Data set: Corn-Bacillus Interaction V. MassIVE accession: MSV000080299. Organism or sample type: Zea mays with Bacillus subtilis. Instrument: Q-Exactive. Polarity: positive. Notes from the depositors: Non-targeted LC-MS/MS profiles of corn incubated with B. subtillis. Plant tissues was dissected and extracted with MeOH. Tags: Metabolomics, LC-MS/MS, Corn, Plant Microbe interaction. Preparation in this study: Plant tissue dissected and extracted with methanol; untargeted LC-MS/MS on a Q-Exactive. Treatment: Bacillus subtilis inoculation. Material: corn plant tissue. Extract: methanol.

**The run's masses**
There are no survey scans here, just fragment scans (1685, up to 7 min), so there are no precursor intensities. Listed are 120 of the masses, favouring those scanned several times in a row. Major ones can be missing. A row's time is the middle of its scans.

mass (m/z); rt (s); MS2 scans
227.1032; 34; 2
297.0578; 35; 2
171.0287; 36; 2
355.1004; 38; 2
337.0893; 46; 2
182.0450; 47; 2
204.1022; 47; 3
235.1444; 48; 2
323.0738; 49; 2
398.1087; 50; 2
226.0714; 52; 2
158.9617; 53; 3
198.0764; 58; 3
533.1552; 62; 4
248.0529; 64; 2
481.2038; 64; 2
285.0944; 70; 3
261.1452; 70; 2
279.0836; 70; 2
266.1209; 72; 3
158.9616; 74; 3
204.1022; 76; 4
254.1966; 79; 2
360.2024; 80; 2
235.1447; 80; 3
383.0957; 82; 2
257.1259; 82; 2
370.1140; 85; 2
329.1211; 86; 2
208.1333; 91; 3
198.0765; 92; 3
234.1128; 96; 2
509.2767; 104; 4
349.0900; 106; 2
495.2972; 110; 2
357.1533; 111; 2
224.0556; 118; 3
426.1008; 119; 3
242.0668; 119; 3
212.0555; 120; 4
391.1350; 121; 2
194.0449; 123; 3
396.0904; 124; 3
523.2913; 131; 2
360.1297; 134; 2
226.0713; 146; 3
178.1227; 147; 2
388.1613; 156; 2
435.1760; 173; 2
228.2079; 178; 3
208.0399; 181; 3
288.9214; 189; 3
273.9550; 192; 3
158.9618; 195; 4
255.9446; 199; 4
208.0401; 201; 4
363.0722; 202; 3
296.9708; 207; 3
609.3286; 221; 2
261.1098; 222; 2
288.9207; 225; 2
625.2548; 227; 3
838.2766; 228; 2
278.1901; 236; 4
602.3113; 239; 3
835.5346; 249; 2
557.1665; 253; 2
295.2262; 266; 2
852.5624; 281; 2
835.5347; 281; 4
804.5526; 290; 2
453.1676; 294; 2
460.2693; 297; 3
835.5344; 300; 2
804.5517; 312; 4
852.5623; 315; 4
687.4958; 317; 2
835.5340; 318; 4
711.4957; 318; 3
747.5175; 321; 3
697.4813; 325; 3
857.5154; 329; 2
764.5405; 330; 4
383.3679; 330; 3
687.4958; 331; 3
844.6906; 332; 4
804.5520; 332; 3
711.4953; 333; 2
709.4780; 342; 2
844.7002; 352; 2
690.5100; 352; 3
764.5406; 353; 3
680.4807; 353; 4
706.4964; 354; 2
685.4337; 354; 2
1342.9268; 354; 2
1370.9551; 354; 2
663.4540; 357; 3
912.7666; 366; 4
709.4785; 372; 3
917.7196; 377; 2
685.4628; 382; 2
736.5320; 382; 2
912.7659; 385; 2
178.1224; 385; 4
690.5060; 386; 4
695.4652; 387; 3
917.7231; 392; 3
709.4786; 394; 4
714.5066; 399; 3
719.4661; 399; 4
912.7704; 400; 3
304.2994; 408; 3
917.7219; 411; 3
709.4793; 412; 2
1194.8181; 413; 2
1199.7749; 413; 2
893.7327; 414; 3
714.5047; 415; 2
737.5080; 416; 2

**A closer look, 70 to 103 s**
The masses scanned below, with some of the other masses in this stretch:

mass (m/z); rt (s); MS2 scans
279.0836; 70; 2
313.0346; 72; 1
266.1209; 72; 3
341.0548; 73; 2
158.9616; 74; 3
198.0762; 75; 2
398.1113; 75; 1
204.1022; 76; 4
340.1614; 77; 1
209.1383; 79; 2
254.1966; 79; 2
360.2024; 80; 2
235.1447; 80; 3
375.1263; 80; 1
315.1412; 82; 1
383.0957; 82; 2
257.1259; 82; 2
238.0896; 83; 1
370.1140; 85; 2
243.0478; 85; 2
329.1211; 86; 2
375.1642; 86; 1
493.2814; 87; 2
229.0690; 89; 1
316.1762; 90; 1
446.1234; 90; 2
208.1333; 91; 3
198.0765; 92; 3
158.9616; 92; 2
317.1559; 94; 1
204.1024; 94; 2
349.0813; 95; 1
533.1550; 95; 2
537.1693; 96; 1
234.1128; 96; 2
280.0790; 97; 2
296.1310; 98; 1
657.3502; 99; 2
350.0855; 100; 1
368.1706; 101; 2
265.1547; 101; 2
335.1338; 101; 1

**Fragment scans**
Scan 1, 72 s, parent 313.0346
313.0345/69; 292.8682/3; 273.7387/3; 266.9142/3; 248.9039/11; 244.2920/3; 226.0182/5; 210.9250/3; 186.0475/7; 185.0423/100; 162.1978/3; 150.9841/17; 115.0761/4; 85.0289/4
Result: Ion C11H14NaO7S+, likely [M+Na]+ of C11H14O7S; structure open.
Assigned peaks:
115.0761 = C6H11O2+
185.0423 = C6H10NaO5+
313.0345 = precursor
Candidates for C11H14O7S [M+Na]+, with the chance of each:
O=C(OC1OC(CO)C(O)C(O)C1O)c1cccs1 (in silico): 0.19
none of these: 0.81

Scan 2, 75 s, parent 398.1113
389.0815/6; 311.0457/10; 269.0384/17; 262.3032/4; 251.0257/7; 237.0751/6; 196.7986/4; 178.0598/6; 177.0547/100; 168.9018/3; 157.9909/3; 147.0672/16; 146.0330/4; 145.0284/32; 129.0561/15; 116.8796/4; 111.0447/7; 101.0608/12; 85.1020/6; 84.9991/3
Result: By mass alone: 111.0447 C6H7O2+, 101.0608 C5H9O2+, 85.1020 C6H13+.

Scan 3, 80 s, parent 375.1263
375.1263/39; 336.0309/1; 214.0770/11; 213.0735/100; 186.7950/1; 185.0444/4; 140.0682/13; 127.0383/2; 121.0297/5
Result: Ion formula probably C14H24NaO10+.
Assigned peaks:
185.0444 = C8H9O5+
213.0735 = C8H14NaO5+
375.1263 = precursor

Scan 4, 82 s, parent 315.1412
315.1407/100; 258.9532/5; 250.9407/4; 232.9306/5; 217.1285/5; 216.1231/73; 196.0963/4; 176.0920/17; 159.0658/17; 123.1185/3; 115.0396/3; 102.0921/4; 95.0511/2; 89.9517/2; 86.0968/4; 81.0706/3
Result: By mass alone: 102.0921 C5H12NO+.

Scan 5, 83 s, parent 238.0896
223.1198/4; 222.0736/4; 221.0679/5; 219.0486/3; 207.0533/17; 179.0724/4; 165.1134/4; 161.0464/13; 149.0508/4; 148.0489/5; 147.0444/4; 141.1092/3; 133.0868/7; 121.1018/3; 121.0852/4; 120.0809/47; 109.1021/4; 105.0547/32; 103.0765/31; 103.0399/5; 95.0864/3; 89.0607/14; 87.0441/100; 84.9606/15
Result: By mass alone: 120.0809 C8H10N+, 87.0441 C4H7O2+.

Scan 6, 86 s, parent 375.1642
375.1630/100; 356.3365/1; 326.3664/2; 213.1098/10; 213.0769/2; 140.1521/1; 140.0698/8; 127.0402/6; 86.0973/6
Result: Precursor loses C6H10O5 to 213.1098. By mass alone: 86.0973 C5H12N+.

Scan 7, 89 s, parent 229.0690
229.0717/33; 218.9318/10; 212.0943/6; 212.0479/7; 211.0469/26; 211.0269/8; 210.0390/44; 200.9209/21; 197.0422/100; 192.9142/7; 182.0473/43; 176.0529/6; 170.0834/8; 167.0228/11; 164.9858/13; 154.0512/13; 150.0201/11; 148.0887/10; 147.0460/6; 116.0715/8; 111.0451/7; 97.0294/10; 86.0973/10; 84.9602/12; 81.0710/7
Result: Precursor loses CH4O to 197.0422.

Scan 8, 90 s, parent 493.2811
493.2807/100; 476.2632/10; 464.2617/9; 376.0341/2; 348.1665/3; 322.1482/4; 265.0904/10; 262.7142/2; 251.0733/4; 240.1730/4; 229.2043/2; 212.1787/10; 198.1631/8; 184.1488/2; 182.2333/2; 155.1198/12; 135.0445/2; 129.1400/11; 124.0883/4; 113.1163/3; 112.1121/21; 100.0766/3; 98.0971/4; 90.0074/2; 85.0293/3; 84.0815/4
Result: Tentatively O=C1C2c3cc(ccc3OC2c2ccc(O)cc2)C2CC(O)=NCCCN1CCCCNCCCN2 or a related isomer (C28H36N4O4, [M+H]+).

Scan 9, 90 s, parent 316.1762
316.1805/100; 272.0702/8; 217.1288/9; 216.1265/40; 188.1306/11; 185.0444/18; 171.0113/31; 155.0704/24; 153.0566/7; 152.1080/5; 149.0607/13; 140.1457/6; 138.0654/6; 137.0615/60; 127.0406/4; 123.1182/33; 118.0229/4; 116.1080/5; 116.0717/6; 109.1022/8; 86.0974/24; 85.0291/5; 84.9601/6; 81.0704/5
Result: By mass alone: 152.1080 C9H14NO+, 116.1080 C6H14NO+, 109.1022 C8H13+, 86.0974 C5H12N+, 85.0291 C4H5O2+, 81.0704 C6H9+.

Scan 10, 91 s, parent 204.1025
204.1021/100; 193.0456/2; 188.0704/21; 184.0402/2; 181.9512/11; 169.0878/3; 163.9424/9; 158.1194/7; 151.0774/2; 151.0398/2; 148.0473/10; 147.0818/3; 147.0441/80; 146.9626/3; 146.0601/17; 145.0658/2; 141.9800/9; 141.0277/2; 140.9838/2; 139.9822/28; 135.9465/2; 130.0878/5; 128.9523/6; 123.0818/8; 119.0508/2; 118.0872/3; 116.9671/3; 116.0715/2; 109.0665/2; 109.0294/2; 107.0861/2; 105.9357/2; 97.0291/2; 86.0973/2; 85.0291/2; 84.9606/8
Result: Ion C12H14NO2+, likely [M+H]+ of C12H13NO2; structure open.
Assigned peaks:
146.0601 = C9H8NO+ (loss of C3H6O)
147.0441 = C9H7O2+ (loss of C3H7N)
188.0704 = C11H10NO2+ (loss of CH4)
204.1021 = precursor
Candidates, with the chance of each:
N-cyclopropyl-3-(4-hydroxyphenyl)prop-2-enamide, O=C(C=Cc1ccc(O)cc1)NC1CC1 as [M+H]+: 0.46
3-(4-hydroxyphenyl)-N-prop-2-enylprop-2-enamide, C=CCNC(=O)C=Cc1ccc(O)cc1 as [M+H]+: 0.04
3-(4-hydroxyphenyl)-N-[(2R)-2-hydroxypropyl]prop-2-enamide, CC(O)CNC(=O)C=Cc1ccc(O)cc1 as [M+H-H2O]+: 0.04
none of these: 0.46

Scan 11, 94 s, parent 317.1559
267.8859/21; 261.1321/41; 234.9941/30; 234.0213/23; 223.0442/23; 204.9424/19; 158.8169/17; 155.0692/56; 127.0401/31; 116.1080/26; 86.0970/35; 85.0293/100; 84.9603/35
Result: By mass alone: 116.1080 C6H14NO+, 86.0970 C5H12N+, 85.0293 C4H5O2+.

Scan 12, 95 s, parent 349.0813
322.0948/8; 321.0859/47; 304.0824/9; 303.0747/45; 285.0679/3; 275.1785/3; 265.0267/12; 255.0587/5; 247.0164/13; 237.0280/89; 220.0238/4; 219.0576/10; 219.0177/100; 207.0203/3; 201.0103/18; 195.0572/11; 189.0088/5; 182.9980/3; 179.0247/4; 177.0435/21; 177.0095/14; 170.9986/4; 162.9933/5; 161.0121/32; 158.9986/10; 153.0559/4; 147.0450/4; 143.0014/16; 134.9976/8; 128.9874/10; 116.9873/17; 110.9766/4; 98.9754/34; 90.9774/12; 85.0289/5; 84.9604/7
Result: Likely metal adduct ion.

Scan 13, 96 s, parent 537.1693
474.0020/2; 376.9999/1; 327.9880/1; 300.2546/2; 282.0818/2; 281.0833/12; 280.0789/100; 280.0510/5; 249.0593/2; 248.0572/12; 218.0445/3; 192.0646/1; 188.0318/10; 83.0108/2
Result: Ion formula probably C22H30N2NaO12+.
Assigned peaks:
188.0318 = C8H7NNaO3+
280.0510 = C5H14NO12+
280.0789 = C11H15NNaO6+

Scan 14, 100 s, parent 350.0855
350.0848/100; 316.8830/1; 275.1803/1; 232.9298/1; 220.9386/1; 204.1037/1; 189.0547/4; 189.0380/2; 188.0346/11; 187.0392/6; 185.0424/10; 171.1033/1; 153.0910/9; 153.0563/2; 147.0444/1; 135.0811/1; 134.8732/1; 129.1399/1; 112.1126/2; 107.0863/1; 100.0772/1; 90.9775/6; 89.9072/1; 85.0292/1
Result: Ion formula probably C14H17NNaO8+.
Assigned peaks:
85.0292 = C4H5O2+
107.0863 = C8H11+
112.1126 = C7H14N+
135.0811 = C9H11O+
147.0444 = C9H7O2+
153.0563 = C11H7N+•
153.0910 = C9H13O2+
171.1033 = C12H13N+•
185.0424 = C6H10NaO5+
187.0392 = C11H7O3+
188.0346 = C10H6NO3+
189.0547 = C11H9O3+
350.0848 = precursor

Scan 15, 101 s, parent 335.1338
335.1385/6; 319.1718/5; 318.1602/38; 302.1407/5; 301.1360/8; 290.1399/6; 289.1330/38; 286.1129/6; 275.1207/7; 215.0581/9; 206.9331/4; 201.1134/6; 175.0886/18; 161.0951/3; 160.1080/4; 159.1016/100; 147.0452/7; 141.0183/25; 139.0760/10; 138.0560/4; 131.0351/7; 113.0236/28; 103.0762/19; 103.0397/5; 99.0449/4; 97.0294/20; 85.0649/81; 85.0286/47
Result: The ion is C14H23O9+.
Assigned peaks:
85.0286 = C4H5O2+
85.0649 = C5H9O+
97.0294 = C5H5O2+
99.0449 = C5H7O2+
103.0397 = C4H7O3+
103.0762 = C5H11O2+
113.0236 = C5H5O3+
139.0760 = C8H11O2+
141.0183 = C6H5O4+
147.0452 = C9H7O2+
159.1016 = C8H15O3+
201.1134 = C10H17O4+

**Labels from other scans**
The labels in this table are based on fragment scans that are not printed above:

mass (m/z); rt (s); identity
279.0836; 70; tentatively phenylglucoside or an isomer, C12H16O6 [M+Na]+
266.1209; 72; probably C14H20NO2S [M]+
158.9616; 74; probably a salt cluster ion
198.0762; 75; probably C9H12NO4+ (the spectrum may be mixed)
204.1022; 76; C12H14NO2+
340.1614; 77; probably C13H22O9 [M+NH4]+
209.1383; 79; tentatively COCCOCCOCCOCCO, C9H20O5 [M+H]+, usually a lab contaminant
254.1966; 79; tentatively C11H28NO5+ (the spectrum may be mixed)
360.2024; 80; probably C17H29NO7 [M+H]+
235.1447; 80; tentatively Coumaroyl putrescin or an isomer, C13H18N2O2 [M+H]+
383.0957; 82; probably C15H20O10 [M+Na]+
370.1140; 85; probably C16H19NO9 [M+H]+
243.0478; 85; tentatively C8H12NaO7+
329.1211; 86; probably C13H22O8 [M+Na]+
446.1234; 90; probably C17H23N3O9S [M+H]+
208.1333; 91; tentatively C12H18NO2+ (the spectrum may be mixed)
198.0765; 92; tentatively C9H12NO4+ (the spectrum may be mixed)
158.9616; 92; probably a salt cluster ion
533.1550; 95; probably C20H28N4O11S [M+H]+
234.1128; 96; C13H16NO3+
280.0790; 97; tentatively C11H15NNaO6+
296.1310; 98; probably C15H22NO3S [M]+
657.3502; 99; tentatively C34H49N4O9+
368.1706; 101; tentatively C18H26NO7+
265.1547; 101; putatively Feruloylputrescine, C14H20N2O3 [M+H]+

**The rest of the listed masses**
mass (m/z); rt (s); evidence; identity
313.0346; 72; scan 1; probably C11H14O7S [M+Na]+
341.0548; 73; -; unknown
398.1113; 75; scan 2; unknown
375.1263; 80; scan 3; tentatively C14H24NaO10+
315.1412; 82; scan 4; unknown
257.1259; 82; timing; probably [M+Na]+ of the molecule that gives 235.1447 (tentatively Coumaroyl putrescin or an isomer)
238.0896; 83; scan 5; unknown
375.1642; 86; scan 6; unknown
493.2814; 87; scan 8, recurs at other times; tentatively O=C1C2c3cc(ccc3OC2c2ccc(O)cc2)C2CC(O)=NCCCN1CCCCNCCCN2 or an isomer, C28H36N4O4 [M+H]+ (perhaps background, or a peak's tail)
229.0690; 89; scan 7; unknown
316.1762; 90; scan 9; unknown
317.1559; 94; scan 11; unknown
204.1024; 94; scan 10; probably C12H13NO2 [M+H]+
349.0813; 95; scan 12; probably a metal adduct ion
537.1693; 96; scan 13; tentatively C22H30N2NaO12+
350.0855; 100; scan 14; tentatively C14H17NNaO8+
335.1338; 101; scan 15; C14H23O9+

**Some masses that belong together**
- At 80 s, 2 masses probably come from one molecule, tentatively Coumaroyl putrescin or an isomer (C13H18N2O2): 235.1447 [M+H]+ and 257.1259 [M+Na]+.